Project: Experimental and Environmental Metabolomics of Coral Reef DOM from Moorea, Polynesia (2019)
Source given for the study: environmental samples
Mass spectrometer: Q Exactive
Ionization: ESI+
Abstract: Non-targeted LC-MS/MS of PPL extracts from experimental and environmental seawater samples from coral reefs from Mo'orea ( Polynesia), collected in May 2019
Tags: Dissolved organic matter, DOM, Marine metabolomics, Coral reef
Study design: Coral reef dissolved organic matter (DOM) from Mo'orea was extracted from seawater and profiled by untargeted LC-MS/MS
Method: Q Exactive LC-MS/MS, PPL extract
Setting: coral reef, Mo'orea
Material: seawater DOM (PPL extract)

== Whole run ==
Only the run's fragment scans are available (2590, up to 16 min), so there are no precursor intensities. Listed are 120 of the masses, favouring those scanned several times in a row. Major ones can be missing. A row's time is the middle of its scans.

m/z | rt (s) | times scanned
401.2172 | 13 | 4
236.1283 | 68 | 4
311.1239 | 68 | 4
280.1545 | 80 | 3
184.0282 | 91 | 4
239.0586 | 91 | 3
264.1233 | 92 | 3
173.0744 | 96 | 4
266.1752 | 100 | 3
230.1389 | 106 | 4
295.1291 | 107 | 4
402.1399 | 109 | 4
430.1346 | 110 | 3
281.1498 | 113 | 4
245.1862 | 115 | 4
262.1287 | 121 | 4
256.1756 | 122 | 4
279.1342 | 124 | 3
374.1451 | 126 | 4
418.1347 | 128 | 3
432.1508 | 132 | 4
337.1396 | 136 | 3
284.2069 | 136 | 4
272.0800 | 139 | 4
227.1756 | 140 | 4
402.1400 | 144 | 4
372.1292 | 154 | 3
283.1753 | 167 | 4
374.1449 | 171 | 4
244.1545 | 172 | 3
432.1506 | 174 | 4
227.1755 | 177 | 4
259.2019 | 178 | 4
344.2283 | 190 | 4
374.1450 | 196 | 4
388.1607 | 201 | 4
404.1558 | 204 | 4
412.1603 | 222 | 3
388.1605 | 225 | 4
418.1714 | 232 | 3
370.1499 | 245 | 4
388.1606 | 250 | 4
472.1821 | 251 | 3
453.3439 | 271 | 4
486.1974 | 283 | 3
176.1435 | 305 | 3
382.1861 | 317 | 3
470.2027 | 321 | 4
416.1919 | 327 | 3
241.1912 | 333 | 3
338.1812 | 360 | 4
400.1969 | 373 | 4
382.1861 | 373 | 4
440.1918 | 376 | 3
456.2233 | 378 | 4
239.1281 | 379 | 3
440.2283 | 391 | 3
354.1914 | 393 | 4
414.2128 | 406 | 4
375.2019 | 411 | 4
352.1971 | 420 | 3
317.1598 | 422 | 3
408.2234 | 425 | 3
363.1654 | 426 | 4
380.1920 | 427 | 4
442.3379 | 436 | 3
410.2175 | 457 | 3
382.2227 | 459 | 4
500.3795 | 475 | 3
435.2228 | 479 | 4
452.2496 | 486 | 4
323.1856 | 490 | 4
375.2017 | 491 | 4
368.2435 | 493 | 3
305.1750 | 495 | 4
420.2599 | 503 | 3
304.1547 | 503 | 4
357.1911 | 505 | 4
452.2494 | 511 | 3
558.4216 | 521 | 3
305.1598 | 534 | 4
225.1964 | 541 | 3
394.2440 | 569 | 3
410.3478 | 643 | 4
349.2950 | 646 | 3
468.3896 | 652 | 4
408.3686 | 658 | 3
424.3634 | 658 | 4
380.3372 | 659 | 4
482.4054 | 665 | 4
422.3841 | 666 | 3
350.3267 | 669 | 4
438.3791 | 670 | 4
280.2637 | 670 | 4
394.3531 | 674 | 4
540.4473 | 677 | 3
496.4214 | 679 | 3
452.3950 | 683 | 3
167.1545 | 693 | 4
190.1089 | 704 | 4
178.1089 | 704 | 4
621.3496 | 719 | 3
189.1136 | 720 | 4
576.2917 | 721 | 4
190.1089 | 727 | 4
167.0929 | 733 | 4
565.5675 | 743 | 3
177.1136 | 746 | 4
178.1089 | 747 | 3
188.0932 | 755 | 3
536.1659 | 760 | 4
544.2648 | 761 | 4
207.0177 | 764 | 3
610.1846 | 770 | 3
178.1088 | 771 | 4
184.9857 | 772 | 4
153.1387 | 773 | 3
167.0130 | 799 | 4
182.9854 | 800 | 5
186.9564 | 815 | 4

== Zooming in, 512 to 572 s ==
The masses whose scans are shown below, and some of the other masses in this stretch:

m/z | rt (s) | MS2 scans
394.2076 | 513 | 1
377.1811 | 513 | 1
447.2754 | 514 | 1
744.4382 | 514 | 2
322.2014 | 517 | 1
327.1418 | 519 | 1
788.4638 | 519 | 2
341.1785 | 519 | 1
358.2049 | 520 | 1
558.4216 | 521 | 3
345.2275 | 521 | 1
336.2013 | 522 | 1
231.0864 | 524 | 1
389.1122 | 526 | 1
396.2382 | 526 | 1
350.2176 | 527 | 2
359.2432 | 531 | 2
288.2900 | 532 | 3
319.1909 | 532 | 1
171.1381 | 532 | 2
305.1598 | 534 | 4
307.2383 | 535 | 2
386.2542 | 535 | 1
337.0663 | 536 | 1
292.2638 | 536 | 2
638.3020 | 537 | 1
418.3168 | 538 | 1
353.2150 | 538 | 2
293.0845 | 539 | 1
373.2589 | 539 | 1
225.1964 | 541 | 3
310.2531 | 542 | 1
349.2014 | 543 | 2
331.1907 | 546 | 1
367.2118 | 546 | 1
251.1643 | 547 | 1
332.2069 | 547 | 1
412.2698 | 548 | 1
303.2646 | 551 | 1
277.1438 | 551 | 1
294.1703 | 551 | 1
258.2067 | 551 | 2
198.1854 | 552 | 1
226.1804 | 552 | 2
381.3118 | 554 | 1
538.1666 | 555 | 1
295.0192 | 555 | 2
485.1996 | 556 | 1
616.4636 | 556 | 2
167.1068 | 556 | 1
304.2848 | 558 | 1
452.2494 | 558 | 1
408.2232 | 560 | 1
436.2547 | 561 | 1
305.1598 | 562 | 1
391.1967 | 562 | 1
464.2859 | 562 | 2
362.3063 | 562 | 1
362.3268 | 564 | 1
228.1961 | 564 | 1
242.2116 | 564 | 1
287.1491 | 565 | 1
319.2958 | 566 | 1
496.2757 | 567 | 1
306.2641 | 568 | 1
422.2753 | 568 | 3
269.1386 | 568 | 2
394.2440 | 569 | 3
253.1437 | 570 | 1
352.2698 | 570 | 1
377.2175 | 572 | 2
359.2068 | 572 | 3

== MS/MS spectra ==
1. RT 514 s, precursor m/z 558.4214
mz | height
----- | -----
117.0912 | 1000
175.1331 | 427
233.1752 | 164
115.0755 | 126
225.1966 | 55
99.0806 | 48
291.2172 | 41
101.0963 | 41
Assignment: Tentatively PPG (9), CC(O)COC(C)COC(C)COC(C)COC(C)COC(C)COC(C)COC(C)COC(C)CO (C27H56O10, [M+NH4]+). Class: Organooxygen compounds.
Chance of each structure for C27H56O10 [M+NH4]+:
- 0.67 PPG (9), CC(O)COC(C)COC(C)COC(C)COC(C)COC(C)COC(C)COC(C)COC(C)CO
- 0.33 something else
Peak assignments:
- 291.2172: C15H31O5+
- 233.1752: C12H25O4+
- 175.1331: C9H19O3+
- 117.0912: C6H13O2+
- 115.0755: C6H11O2+
- 101.0963: C6H13O+
- 99.0806: C6H11O+

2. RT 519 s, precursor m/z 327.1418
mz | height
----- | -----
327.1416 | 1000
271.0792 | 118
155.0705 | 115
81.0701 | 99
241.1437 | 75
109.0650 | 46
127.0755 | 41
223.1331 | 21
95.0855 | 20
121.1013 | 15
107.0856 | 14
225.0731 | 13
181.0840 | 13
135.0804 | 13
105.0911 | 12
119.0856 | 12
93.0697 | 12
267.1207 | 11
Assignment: Ion C14H24NaO7+, likely [M+Na]+ of C14H24O7; structure open. Class: Carboxylic acids and derivatives. This ion alone may not settle the call.
Peak assignments:
- 327.1416: C14H24NaO7+ precursor
- 271.0792: C10H16NaO7+
- 267.1207: C12H20NaO5+
- 241.1437: C13H21O4+
- 225.0731: C9H14NaO5+
- 223.1331: C13H19O3+
- 181.0840: C8H14NaO3+
- 155.0705: C8H11O3+
- 135.0804: C9H11O+
- 127.0755: C7H11O2+
- 121.1013: C9H13+
- 119.0856: C9H11+
- 109.0650: C7H9O+
- 107.0856: C8H11+
- 105.0911: C5H13O2+
- 95.0855: C7H11+
- 93.0697: C7H9+
- 81.0701: C6H9+

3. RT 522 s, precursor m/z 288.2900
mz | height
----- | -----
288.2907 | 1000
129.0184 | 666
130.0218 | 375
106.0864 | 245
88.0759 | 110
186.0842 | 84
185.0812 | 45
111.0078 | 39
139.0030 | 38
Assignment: Ion formula C17H38NO2+; adduct and structure open.

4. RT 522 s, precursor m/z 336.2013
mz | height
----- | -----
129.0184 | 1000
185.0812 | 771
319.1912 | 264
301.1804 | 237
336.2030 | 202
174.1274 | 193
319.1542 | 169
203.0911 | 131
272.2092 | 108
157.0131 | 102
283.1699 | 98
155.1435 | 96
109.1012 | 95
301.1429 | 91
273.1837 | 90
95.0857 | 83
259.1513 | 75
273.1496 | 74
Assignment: Fragments with one fitting formula: 155.1435 C10H19O+, 129.0184 C5H5O4+, 109.1012 C8H13+, 95.0857 C7H11+.

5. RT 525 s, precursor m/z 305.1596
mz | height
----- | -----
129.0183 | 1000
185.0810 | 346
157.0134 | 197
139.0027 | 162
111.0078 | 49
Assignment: Tentatively 5-butoxy-3-butoxycarbonyl-3-hydroxy-5-oxopentanoic acid, CCCCOC(=O)CC(O)(CC(=O)O)C(=O)OCCCC or a related isomer (C14H24O7, [M+H]+). Class: Carboxylic acids and derivatives.
Chance of each structure for C14H24O7 [M+H]+:
- 0.31 5-butoxy-3-butoxycarbonyl-3-hydroxy-5-oxopentanoic acid, CCCCOC(=O)CC(O)(CC(=O)O)C(=O)OCCCC
- 0.22 1,3-Dibutyl citrate, CCCCOC(=O)CC(O)(CC(=O)OCCCC)C(=O)O
- 0.03 CCCCOC(=O)CC(O)(CC(=O)OCC)C(=O)OCC
- 0.44 something else
Peak assignments:
- 185.0810: C9H13O4+
- 157.0134: C6H5O5+
- 129.0183: C5H5O4+
- 111.0078: C5H3O3+

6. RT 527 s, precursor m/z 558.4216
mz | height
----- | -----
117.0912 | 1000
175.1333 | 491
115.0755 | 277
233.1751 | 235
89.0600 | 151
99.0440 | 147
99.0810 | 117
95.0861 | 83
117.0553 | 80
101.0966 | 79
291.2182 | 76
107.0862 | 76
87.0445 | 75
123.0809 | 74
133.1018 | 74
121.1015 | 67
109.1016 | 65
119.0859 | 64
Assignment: [M+NH4]+ of C27H56O10, probably PPG (9), CC(O)COC(C)COC(C)COC(C)COC(C)COC(C)COC(C)COC(C)COC(C)CO.
Chance of each structure for C27H56O10 [M+NH4]+:
- 0.79 PPG (9), CC(O)COC(C)COC(C)COC(C)COC(C)COC(C)COC(C)COC(C)COC(C)CO
- 0.21 something else
Peak assignments:
- 233.1751: C12H25O4+
- 175.1333: C9H19O3+
- 133.1018: C10H13+
- 123.0809: C8H11O+
- 121.1015: C9H13+
- 119.0859: C9H11+
- 117.0912: C6H13O2+
- 117.0553: C5H9O3+
- 115.0755: C6H11O2+
- 109.1016: C8H13+
- 107.0862: C8H11+
- 101.0966: C6H13O+
- 99.0810: C6H11O+
- 99.0440: C5H7O2+
- 95.0861: C7H11+
- 89.0600: C4H9O2+ from *COC(C)CO
- 87.0445: C4H7O2+

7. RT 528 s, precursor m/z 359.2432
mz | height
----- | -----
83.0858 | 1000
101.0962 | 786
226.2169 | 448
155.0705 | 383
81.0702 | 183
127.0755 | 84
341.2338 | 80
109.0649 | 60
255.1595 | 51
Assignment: Ion C19H35O6+, likely [M+H]+ of C19H34O6; structure open.
Peak assignments:
- 341.2338: C19H33O5+
- 255.1595: C14H23O4+
- 155.0705: C8H11O3+
- 127.0755: C7H11O2+
- 109.0649: C7H9O+
- 101.0962: C6H13O+
- 83.0858: C6H11+
- 81.0702: C6H9+

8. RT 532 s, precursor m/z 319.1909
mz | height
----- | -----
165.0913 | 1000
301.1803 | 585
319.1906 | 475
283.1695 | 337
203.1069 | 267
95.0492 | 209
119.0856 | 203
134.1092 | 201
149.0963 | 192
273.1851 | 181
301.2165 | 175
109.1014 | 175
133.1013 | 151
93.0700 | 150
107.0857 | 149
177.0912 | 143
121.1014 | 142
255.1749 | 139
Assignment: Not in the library, but it fragments like 3,8,12,16-tetramethyl-7,18-dioxatricyclo[13.3.0.06,8]octadeca-2,11,15-trien-17-one (CC1=CCCC2(C)OC2CCC(C)=CC2OC(=O)C(C)=C2CC1) offset by +1.9793 = +O -CH2. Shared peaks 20, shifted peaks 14. That gives C19H26O4 ([M+H]+). Treat the relationship as a lead only.
Peak assignments:
- 319.1906: C19H27O4+ precursor
- 301.1803: C19H25O3+
- 283.1695: C19H23O2+
- 273.1851: C18H25O2+
- 255.1749: C18H23O+
- 203.1069: C13H15O2+
- 177.0912: C11H13O2+
- 165.0913: C10H13O2+
- 149.0963: C10H13O+
- 133.1013: C10H13+
- 121.1014: C9H13+
- 119.0856: C9H11+
- 109.1014: C8H13+
- 107.0857: C8H11+
- 95.0492: C6H7O+
- 93.0700: C7H9+

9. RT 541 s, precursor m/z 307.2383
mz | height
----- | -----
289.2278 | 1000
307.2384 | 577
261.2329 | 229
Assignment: Ion formula C18H31N2O2+; adduct and structure open.
Peak assignments:
- 307.2384: C18H31N2O2+ precursor
- 289.2278: C18H29N2O+
- 261.2329: C17H29N2+

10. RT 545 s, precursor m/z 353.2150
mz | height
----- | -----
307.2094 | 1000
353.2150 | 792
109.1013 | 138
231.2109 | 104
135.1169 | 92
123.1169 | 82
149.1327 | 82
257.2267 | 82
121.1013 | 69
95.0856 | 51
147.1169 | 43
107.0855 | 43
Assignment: Ion C20H33O3S+, likely [M+H]+ of C20H32O3S; structure open.
Peak assignments:
- 353.2150: C20H33O3S+ precursor
- 307.2094: C19H31OS+
- 257.2267: C19H29+
- 231.2109: C17H27+
- 149.1327: C11H17+
- 147.1169: C11H15+
- 135.1169: C10H15+
- 123.1169: C9H15+
- 121.1013: C9H13+
- 109.1013: C8H13+
- 107.0855: C8H11+
- 95.0856: C7H11+

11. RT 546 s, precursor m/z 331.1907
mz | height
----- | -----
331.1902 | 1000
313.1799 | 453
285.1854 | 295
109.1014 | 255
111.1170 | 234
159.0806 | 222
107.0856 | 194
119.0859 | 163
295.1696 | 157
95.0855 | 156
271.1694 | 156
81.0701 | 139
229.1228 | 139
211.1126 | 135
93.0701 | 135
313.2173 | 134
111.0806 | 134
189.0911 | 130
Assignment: Ion formula C20H27O4+; adduct and structure open.
Peak assignments:
- 331.1902: C20H27O4+ precursor
- 313.1799: C20H25O3+
- 295.1696: C20H23O2+
- 285.1854: C19H25O2+
- 271.1694: C18H23O2+
- 229.1228: C15H17O2+
- 211.1126: C15H15O+
- 189.0911: C12H13O2+
- 159.0806: C11H11O+
- 119.0859: C9H11+
- 111.1170: C8H15+
- 111.0806: C7H11O+
- 109.1014: C8H13+
- 107.0856: C8H11+
- 95.0855: C7H11+
- 93.0701: C7H9+
- 81.0701: C6H9+

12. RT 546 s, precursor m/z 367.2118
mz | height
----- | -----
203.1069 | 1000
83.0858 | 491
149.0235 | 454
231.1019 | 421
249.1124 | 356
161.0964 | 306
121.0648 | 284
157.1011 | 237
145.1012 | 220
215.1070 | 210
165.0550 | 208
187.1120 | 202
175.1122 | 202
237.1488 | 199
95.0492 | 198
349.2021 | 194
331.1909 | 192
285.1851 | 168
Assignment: Ion formula C20H31O6+; adduct and structure open.
Peak assignments:
- 349.2021: C20H29O5+
- 331.1909: C20H27O4+
- 285.1851: C19H25O2+
- 249.1124: C14H17O4+
- 237.1488: C14H21O3+
- 203.1069: C13H15O2+
- 187.1120: C13H15O+
- 175.1122: C12H15O+
- 165.0550: C9H9O3+
- 161.0964: C11H13O+
- 157.1011: C12H13+
- 149.0235: C8H5O3+
- 145.1012: C11H13+
- 121.0648: C8H9O+
- 95.0492: C6H7O+
- 83.0858: C6H11+

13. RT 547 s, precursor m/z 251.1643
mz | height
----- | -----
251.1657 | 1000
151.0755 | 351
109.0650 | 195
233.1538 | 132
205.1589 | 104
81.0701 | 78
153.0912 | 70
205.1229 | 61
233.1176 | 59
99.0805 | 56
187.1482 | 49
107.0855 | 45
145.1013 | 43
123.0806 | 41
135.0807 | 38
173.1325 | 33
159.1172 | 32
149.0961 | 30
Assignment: Ion C15H23O3+, likely [M+H]+ of C15H22O3; structure open.
Peak assignments:
- 251.1657: C15H23O3+ precursor
- 233.1538: C15H21O2+
- 205.1589: C14H21O+
- 205.1229: C13H17O2+
- 187.1482: C14H19+
- 173.1325: C13H17+
- 159.1172: C12H15+
- 153.0912: C9H13O2+
- 151.0755: C9H11O2+
- 149.0961: C10H13O+
- 145.1013: C11H13+
- 135.0807: C9H11O+
- 123.0806: C8H11O+
- 109.0650: C7H9O+
- 107.0855: C8H11+
- 99.0805: C6H11O+
- 81.0701: C6H9+

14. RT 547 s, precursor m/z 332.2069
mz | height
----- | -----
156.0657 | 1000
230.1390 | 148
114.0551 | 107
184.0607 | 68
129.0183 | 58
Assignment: Ion C16H30NO6+, likely [M+H]+ of C16H29NO6; structure open.
Peak assignments:
- 230.1390: C11H20NO4+
- 156.0657: C7H10NO3+
- 129.0183: C5H5O4+
- 114.0551: C5H8NO2+

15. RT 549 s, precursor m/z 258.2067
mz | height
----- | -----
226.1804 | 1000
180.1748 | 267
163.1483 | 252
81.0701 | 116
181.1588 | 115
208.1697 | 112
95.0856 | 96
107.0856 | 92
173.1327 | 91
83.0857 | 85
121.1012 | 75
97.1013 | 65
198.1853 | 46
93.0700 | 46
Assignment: Ion formula C14H28NO3+; adduct and structure open. Class: Fatty Acyls.
Peak assignments:
- 226.1804: C13H24NO2+
- 208.1697: C13H22NO+
- 198.1853: C12H24NO+
- 181.1588: C12H21O+
- 180.1748: C12H22N+
- 173.1327: C13H17+
- 163.1483: C12H19+
- 121.1012: C9H13+
- 107.0856: C8H11+
- 97.1013: C7H13+
- 95.0856: C7H11+
- 93.0700: C7H9+
- 83.0857: C6H11+
- 81.0701: C6H9+

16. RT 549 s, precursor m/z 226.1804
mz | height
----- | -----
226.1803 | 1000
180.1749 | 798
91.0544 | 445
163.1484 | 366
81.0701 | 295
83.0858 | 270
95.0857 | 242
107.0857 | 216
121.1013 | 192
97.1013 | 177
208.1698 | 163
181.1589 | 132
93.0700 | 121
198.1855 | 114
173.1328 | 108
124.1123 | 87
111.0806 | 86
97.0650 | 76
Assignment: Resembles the [M+H-H2O]+ spectrum of Brassylic acid (O=C(O)CCCCCCCCCCCC(=O)O, m/z 227.1642); the precursor differs by +HN -O. 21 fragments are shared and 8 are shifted. Ion formula C13H24NO2+. Probably O replaced by NH (such as acid to amide); the site is not known. The link is tentative.
Peak assignments:
- 226.1803: C13H24NO2+ precursor
- 208.1698: C13H22NO+
- 181.1589: C12H21O+
- 180.1749: C12H22N+
- 173.1328: C13H17+
- 163.1484: C12H19+
- 124.1123: C8H14N+
- 121.1013: C9H13+
- 111.0806: C7H11O+
- 107.0857: C8H11+
- 97.1013: C7H13+
- 97.0650: C6H9O+
- 95.0857: C7H11+
- 93.0700: C7H9+
- 91.0544: C7H7+
- 83.0858: C6H11+
- 81.0701: C6H9+

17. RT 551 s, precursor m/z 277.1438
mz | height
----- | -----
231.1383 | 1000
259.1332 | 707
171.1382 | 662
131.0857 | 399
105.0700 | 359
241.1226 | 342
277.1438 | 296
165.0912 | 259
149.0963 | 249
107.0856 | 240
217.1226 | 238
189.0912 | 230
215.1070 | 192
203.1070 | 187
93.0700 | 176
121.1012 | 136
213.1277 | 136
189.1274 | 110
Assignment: Ion formula C16H21O4+; adduct and structure open.
Peak assignments:
- 277.1438: C16H21O4+ precursor
- 259.1332: C16H19O3+
- 241.1226: C16H17O2+
- 231.1383: C15H19O2+
- 217.1226: C14H17O2+
- 215.1070: C14H15O2+
- 213.1277: C15H17O+
- 203.1070: C13H15O2+
- 189.1274: C13H17O+
- 189.0912: C12H13O2+
- 165.0912: C10H13O2+
- 149.0963: C10H13O+
- 131.0857: C10H11+
- 121.1012: C9H13+
- 107.0856: C8H11+
- 105.0700: C8H9+
- 93.0700: C7H9+

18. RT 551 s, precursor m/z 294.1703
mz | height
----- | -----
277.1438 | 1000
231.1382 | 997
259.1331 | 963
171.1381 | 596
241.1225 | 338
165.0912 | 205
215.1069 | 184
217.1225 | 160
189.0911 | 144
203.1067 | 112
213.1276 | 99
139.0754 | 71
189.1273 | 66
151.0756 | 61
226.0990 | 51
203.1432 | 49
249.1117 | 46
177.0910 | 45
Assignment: Ion C16H24NO4+, likely [M+NH4]+ of C16H20O4; structure open.
Chance of each structure for C16H20O4 [M+NH4]+:
- 0.24 CC1=C(C)C(=O)C(CCC2(C)CCC(=O)O2)=C(C)C1=O
- 0.16 CC(=CCC1=C(C)C(=O)C(C)=C(C)C1=O)CCC(=O)O
- 0.60 something else
Peak assignments:
- 277.1438: C16H21O4+
- 259.1331: C16H19O3+
- 249.1117: C14H17O4+
- 241.1225: C16H17O2+
- 231.1382: C15H19O2+
- 217.1225: C14H17O2+
- 215.1069: C14H15O2+
- 213.1276: C15H17O+
- 203.1432: C14H19O+
- 203.1067: C13H15O2+
- 189.1273: C13H17O+
- 189.0911: C12H13O2+
- 177.0910: C11H13O2+
- 171.1381: C10H19O2+
- 165.0912: C10H13O2+
- 151.0756: C9H11O2+
- 139.0754: C8H11O2+

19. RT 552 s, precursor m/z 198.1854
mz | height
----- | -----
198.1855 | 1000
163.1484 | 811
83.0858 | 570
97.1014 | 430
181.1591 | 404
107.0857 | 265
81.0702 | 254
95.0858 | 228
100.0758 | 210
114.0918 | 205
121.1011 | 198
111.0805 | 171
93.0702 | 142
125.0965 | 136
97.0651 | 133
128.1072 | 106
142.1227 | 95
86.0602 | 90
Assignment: Ion formula C12H24NO+; adduct and structure open.
Peak assignments:
- 198.1855: C12H24NO+ precursor
- 181.1591: C12H21O+
- 163.1484: C12H19+
- 142.1227: C8H16NO+
- 128.1072: C7H14NO+
- 125.0965: C8H13O+
- 121.1011: C9H13+
- 114.0918: C6H12NO+
- 111.0805: C7H11O+
- 107.0857: C8H11+
- 100.0758: C5H10NO+
- 97.1014: C7H13+
- 97.0651: C6H9O+
- 95.0858: C7H11+
- 93.0702: C7H9+
- 86.0602: C4H8NO+
- 83.0858: C6H11+
- 81.0702: C6H9+

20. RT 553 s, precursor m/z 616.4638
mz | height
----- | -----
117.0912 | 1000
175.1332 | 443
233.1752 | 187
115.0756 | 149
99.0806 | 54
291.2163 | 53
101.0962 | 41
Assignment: PPG (10), CC(O)COC(C)COC(C)COC(C)COC(C)COC(C)COC(C)COC(C)COC(C)COC(C)CO or a close isomer (C30H62O11, [M+NH4]+). Class: Organooxygen compounds.
Chance of each structure for C30H62O11 [M+NH4]+:
- 0.48 PPG (10), CC(O)COC(C)COC(C)COC(C)COC(C)COC(C)COC(C)COC(C)COC(C)COC(C)CO
- 0.10 CC(O)COC(C)COC(C)COC(C)COC(C)COCC(C)OCC(C)OCC(C)OCC(C)OCC(C)O
- 0.42 something else
Peak assignments:
- 291.2163: C15H31O5+
- 233.1752: C12H25O4+
- 175.1332: C9H19O3+
- 117.0912: C6H13O2+
- 115.0756: C6H11O2+
- 101.0962: C6H13O+
- 99.0806: C6H11O+

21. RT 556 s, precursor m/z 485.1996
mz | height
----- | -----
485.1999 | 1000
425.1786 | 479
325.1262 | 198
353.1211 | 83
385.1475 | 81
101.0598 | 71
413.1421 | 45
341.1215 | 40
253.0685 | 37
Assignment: Ion C21H34NaO11+, likely [M+Na]+ of C21H34O11; structure open. Class: Carboxylic acids and derivatives.
Peak assignments:
- 485.1999: C21H34NaO11+ precursor
- 425.1786: C19H30NaO9+
- 413.1421: C17H26NaO10+
- 385.1475: C16H26NaO9+
- 353.1211: C15H22NaO8+
- 341.1215: C14H22NaO8+
- 325.1262: C14H22NaO7+
- 253.0685: C10H14NaO6+
- 101.0598: C5H9O2+

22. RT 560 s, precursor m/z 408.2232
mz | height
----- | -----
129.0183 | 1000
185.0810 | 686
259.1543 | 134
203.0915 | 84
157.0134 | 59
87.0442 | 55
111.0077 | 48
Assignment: Tentatively CCCCOC(=O)CC(O)(CC(=O)OCC(=O)OCC)C(=O)OCCCC or a related isomer (C18H30O9, [M+NH4]+). Class: Carboxylic acids and derivatives.
Chance of each structure for C18H30O9 [M+NH4]+:
- 0.09 CCCCOC(=O)CC(O)(CC(=O)OCC(=O)OCC)C(=O)OCCCC
- 0.07 CCCCOC(=O)CC(O)(CC(=O)OCCCC)C(=O)OCC(=O)OCC
- 0.06 CCCCOC(=O)CC(O)(CC(=O)OCCCC(=O)O)C(=O)OCCCC (in silico)
- 0.04 CCCCOC(=O)CC(CC(=O)OCCCC)(OC(=O)OCC)C(=O)OC
- 0.74 something else
Peak assignments:
- 259.1543: C13H23O5+
- 203.0915: C9H15O5+
- 185.0810: C9H13O4+
- 157.0134: C6H5O5+
- 129.0183: C5H5O4+
- 111.0077: C5H3O3+
- 87.0442: C4H7O2+

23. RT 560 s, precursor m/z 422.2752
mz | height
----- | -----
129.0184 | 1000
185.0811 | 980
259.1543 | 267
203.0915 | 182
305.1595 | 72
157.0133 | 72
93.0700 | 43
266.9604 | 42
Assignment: Ion C20H40NO8+, likely [M+NH4]+ of C20H36O8; structure open.
Peak assignments:
- 305.1595: C14H25O7+
- 259.1543: C13H23O5+
- 203.0915: C9H15O5+
- 185.0811: C9H13O4+
- 157.0133: C6H5O5+
- 129.0184: C5H5O4+
- 93.0700: C7H9+

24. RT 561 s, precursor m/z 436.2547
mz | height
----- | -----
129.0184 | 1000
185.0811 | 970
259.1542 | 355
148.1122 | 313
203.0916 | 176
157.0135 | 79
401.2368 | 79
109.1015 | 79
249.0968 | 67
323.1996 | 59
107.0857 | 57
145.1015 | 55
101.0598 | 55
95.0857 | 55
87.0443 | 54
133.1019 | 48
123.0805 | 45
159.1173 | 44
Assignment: Ion formula C20H38NO9+; adduct and structure open. Class: Carboxylic acids and derivatives.
Peak assignments:
- 259.1542: C13H23O5+
- 249.0968: C10H17O7+
- 203.0916: C9H15O5+
- 185.0811: C9H13O4+
- 159.1173: C12H15+
- 157.0135: C6H5O5+
- 145.1015: C11H13+
- 133.1019: C10H13+
- 129.0184: C5H5O4+
- 123.0805: C8H11O+
- 109.1015: C8H13+
- 107.0857: C8H11+
- 101.0598: C5H9O2+
- 95.0857: C7H11+
- 87.0443: C4H7O2+

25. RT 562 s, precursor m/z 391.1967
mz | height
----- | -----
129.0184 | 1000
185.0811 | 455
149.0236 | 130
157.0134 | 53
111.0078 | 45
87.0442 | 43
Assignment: Comes out with scan 22, and the two masses fit one molecule, C18H30O9, as [M+NH4]+ there and [M+H]+ here. So this ion is probably C18H31O9+.
Peak assignments:
- 185.0811: C9H13O4+
- 157.0134: C6H5O5+
- 149.0236: C8H5O3+
- 129.0184: C5H5O4+
- 111.0078: C5H3O3+
- 87.0442: C4H7O2+

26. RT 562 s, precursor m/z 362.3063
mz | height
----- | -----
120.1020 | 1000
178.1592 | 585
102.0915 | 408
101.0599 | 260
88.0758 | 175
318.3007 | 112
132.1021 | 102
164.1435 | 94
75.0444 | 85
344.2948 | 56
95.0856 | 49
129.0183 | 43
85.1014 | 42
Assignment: Level 4: C23H40NO2+.
Peak assignments:
- 344.2948: C23H38NO+
- 178.1592: C12H20N+
- 164.1435: C11H18N+
- 132.1021: C6H14NO2+
- 120.1020: C5H14NO2+
- 102.0915: C5H12NO+
- 101.0599: C5H9O2+
- 95.0856: C7H11+
- 88.0758: C4H10NO+
- 85.1014: C6H13+
- 75.0444: C3H7O2+

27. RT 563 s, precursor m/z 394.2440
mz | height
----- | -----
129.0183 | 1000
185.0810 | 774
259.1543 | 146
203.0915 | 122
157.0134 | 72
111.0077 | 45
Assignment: Ion C18H36NO8+, likely [M+NH4]+ of C18H32O8; structure open. Class: Carboxylic acids and derivatives.
Peak assignments:
- 259.1543: C13H23O5+
- 203.0915: C9H15O5+
- 185.0810: C9H13O4+
- 157.0134: C6H5O5+
- 129.0183: C5H5O4+
- 111.0077: C5H3O3+

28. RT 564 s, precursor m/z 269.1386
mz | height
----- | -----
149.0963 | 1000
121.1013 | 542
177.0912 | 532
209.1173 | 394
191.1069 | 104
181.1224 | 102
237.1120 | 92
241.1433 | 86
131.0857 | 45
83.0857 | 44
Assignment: Ion formula C14H21O5+; adduct and structure open.
Peak assignments:
- 241.1433: C13H21O4+
- 237.1120: C13H17O4+
- 209.1173: C12H17O3+
- 191.1069: C12H15O2+
- 181.1224: C11H17O2+
- 177.0912: C11H13O2+
- 149.0963: C10H13O+
- 131.0857: C10H11+
- 121.1013: C9H13+
- 83.0857: C6H11+

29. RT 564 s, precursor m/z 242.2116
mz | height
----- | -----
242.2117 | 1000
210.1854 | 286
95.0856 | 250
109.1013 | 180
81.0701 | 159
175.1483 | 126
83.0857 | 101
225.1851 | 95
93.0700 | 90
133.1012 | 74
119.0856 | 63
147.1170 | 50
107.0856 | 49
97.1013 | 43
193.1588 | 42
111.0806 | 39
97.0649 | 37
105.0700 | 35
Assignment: Ion formula C14H28NO2+; adduct and structure open.
Peak assignments:
- 242.2117: C14H28NO2+ precursor
- 225.1851: C14H25O2+
- 210.1854: C13H24NO+
- 193.1588: C13H21O+
- 175.1483: C13H19+
- 147.1170: C11H15+
- 133.1012: C10H13+
- 119.0856: C9H11+
- 111.0806: C7H11O+
- 109.1013: C8H13+
- 107.0856: C8H11+
- 105.0700: C8H9+
- 97.1013: C7H13+
- 97.0649: C6H9O+
- 95.0856: C7H11+
- 93.0700: C7H9+
- 83.0857: C6H11+
- 81.0701: C6H9+

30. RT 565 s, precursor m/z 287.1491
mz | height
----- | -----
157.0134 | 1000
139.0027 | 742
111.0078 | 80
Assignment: Ion C14H23O6+, likely [M+H]+ of C14H22O6; structure open. Class: Carboxylic acids and derivatives.
Peak assignments:
- 157.0134: C6H5O5+
- 111.0078: C5H3O3+

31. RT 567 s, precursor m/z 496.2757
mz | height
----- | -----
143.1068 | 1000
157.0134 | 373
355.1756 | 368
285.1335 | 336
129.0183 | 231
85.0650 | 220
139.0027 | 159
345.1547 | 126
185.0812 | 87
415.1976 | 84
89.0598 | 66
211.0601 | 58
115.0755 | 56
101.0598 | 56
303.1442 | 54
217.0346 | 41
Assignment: Ion C22H42NO11+, likely [M+NH4]+ of C22H38O11; structure open. Class: Carboxylic acids and derivatives.
Peak assignments:
- 415.1976: C20H31O9+
- 303.1442: C14H23O7+
- 217.0346: C8H9O7+
- 211.0601: C10H11O5+
- 185.0812: C9H13O4+
- 157.0134: C6H5O5+
- 143.1068: C8H15O2+
- 129.0183: C5H5O4+
- 115.0755: C6H11O2+
- 101.0598: C5H9O2+
- 89.0598: C4H9O2+
- 85.0650: C5H9O+

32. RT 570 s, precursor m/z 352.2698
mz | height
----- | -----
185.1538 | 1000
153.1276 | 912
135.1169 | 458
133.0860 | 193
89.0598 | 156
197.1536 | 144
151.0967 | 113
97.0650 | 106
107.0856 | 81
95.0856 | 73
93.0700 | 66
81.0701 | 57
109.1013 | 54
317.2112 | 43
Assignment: Ion formula C17H38NO6+; adduct and structure open. Class: Fatty Acyls.
Peak assignments:
- 185.1538: C11H21O2+
- 153.1276: C10H17O+
- 151.0967: C6H15O4+
- 135.1169: C10H15+
- 133.0860: C6H13O3+
- 109.1013: C8H13+
- 107.0856: C8H11+
- 97.0650: C6H9O+
- 95.0856: C7H11+
- 93.0700: C7H9+
- 89.0598: C4H9O2+
- 81.0701: C6H9+

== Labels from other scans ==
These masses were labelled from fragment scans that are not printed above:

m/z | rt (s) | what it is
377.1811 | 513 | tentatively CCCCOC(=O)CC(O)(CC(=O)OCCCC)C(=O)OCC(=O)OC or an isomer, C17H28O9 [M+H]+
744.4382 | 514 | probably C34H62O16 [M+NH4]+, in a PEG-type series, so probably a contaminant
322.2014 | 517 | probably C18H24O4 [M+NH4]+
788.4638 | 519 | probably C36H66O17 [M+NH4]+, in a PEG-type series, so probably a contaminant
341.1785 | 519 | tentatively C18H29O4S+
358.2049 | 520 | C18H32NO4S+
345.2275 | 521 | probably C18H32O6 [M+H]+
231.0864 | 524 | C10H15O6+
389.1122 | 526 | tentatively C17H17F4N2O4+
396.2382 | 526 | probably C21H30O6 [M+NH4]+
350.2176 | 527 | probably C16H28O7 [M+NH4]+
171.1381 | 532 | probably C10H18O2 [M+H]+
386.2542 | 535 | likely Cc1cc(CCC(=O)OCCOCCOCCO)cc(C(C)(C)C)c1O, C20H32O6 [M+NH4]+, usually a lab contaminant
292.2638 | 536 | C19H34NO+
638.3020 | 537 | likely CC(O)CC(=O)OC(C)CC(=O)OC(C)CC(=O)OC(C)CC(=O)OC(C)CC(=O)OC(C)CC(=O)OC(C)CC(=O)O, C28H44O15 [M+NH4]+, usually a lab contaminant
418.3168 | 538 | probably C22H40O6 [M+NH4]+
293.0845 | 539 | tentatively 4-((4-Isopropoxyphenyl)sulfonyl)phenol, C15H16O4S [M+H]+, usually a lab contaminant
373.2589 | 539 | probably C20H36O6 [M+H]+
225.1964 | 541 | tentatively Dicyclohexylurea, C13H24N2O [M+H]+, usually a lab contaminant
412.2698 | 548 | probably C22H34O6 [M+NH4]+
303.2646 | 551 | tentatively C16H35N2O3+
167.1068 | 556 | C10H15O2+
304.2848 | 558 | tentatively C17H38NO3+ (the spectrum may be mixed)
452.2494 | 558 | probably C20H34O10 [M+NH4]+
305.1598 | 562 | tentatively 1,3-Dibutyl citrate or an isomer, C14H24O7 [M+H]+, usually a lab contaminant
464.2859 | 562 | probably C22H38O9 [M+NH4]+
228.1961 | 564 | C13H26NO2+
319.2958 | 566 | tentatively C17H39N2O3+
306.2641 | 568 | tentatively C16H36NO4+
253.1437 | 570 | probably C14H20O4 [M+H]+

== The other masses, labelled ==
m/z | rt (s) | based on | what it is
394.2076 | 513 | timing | probably [M+NH4]+ of the molecule that gives 377.1811 (tentatively CCCCOC(=O)CC(O)(CC(=O)OCCCC)C(=O)OCC(=O)OC or an isomer)
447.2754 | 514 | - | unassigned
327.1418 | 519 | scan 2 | probably C14H24O7 [M+Na]+
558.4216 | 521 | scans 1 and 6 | likely PPG (9), C27H56O10 [M+NH4]+, usually a lab contaminant
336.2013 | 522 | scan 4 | unassigned
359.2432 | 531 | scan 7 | probably C19H34O6 [M+H]+
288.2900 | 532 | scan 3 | probably C17H38NO2+
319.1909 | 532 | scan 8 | probably C19H26O4 [M+H]+
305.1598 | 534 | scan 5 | tentatively 5-butoxy-3-butoxycarbonyl-3-hydroxy-5-oxopentanoic acid or an isomer, C14H24O7 [M+H]+
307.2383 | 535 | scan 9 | C18H31N2O2+
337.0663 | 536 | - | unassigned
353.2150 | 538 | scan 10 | probably C20H32O3S [M+H]+
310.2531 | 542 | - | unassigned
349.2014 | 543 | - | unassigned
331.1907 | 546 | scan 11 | C20H27O4+
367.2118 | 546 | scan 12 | C20H31O6+
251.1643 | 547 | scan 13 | probably C15H22O3 [M+H]+
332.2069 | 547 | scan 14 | probably C16H29NO6 [M+H]+
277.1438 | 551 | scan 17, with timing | probably [M+H]+ of the molecule that gives 294.1703 (C16H20O4)
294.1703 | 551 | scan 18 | probably C16H20O4 [M+NH4]+
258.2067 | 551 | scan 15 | C14H28NO3+
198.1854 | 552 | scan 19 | C12H24NO+
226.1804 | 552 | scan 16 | C13H24NO2+
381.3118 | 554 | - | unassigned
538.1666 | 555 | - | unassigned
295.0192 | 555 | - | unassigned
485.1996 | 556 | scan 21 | probably C21H34O11 [M+Na]+
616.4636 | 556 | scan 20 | PPG (10) or an isomer, C30H62O11 [M+NH4]+, usually a lab contaminant
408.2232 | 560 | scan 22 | tentatively CCCCOC(=O)CC(O)(CC(=O)OCC(=O)OCC)C(=O)OCCCC or an isomer, C18H30O9 [M+NH4]+
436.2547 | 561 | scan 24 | C20H38NO9+
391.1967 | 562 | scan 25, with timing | probably [M+H]+ of the molecule that gives 408.2232 (tentatively CCCCOC(=O)CC(O)(CC(=O)OCC(=O)OCC)C(=O)OCCCC or an isomer)
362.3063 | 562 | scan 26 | C23H40NO2+
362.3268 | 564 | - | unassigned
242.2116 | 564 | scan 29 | C14H28NO2+
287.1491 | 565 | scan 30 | probably C14H22O6 [M+H]+
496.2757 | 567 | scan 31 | probably C22H38O11 [M+NH4]+
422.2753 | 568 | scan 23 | probably C20H36O8 [M+NH4]+
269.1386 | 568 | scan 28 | C14H21O5+
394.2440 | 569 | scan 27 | probably C18H32O8 [M+NH4]+
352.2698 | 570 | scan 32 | C17H38NO6+
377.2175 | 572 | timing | probably [M+H]+ of the molecule that gives 394.2440 (C18H32O8)
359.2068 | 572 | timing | probably [M+H-H2O]+ of the molecule that gives 394.2440 (C18H32O8)

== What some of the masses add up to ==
- At 513 s, 2 masses probably come from one molecule, tentatively CCCCOC(=O)CC(O)(CC(=O)OCCCC)C(=O)OCC(=O)OC or an isomer (C17H28O9): 377.1811 [M+H]+ and 394.2076 [M+NH4]+.
- At 551 s, 2 masses probably come from one molecule, C16H20O4: 294.1703 [M+NH4]+ and 277.1438 [M+H]+.
- At 560 s, 2 masses probably come from one molecule, tentatively CCCCOC(=O)CC(O)(CC(=O)OCC(=O)OCC)C(=O)OCCCC or an isomer (C18H30O9): 408.2232 [M+NH4]+ and 391.1967 [M+H]+.
- At 569 s, 3 masses probably come from one molecule, C18H32O8: 394.2440 [M+NH4]+, 377.2175 [M+H]+ and 359.2068 [M+H-H2O]+.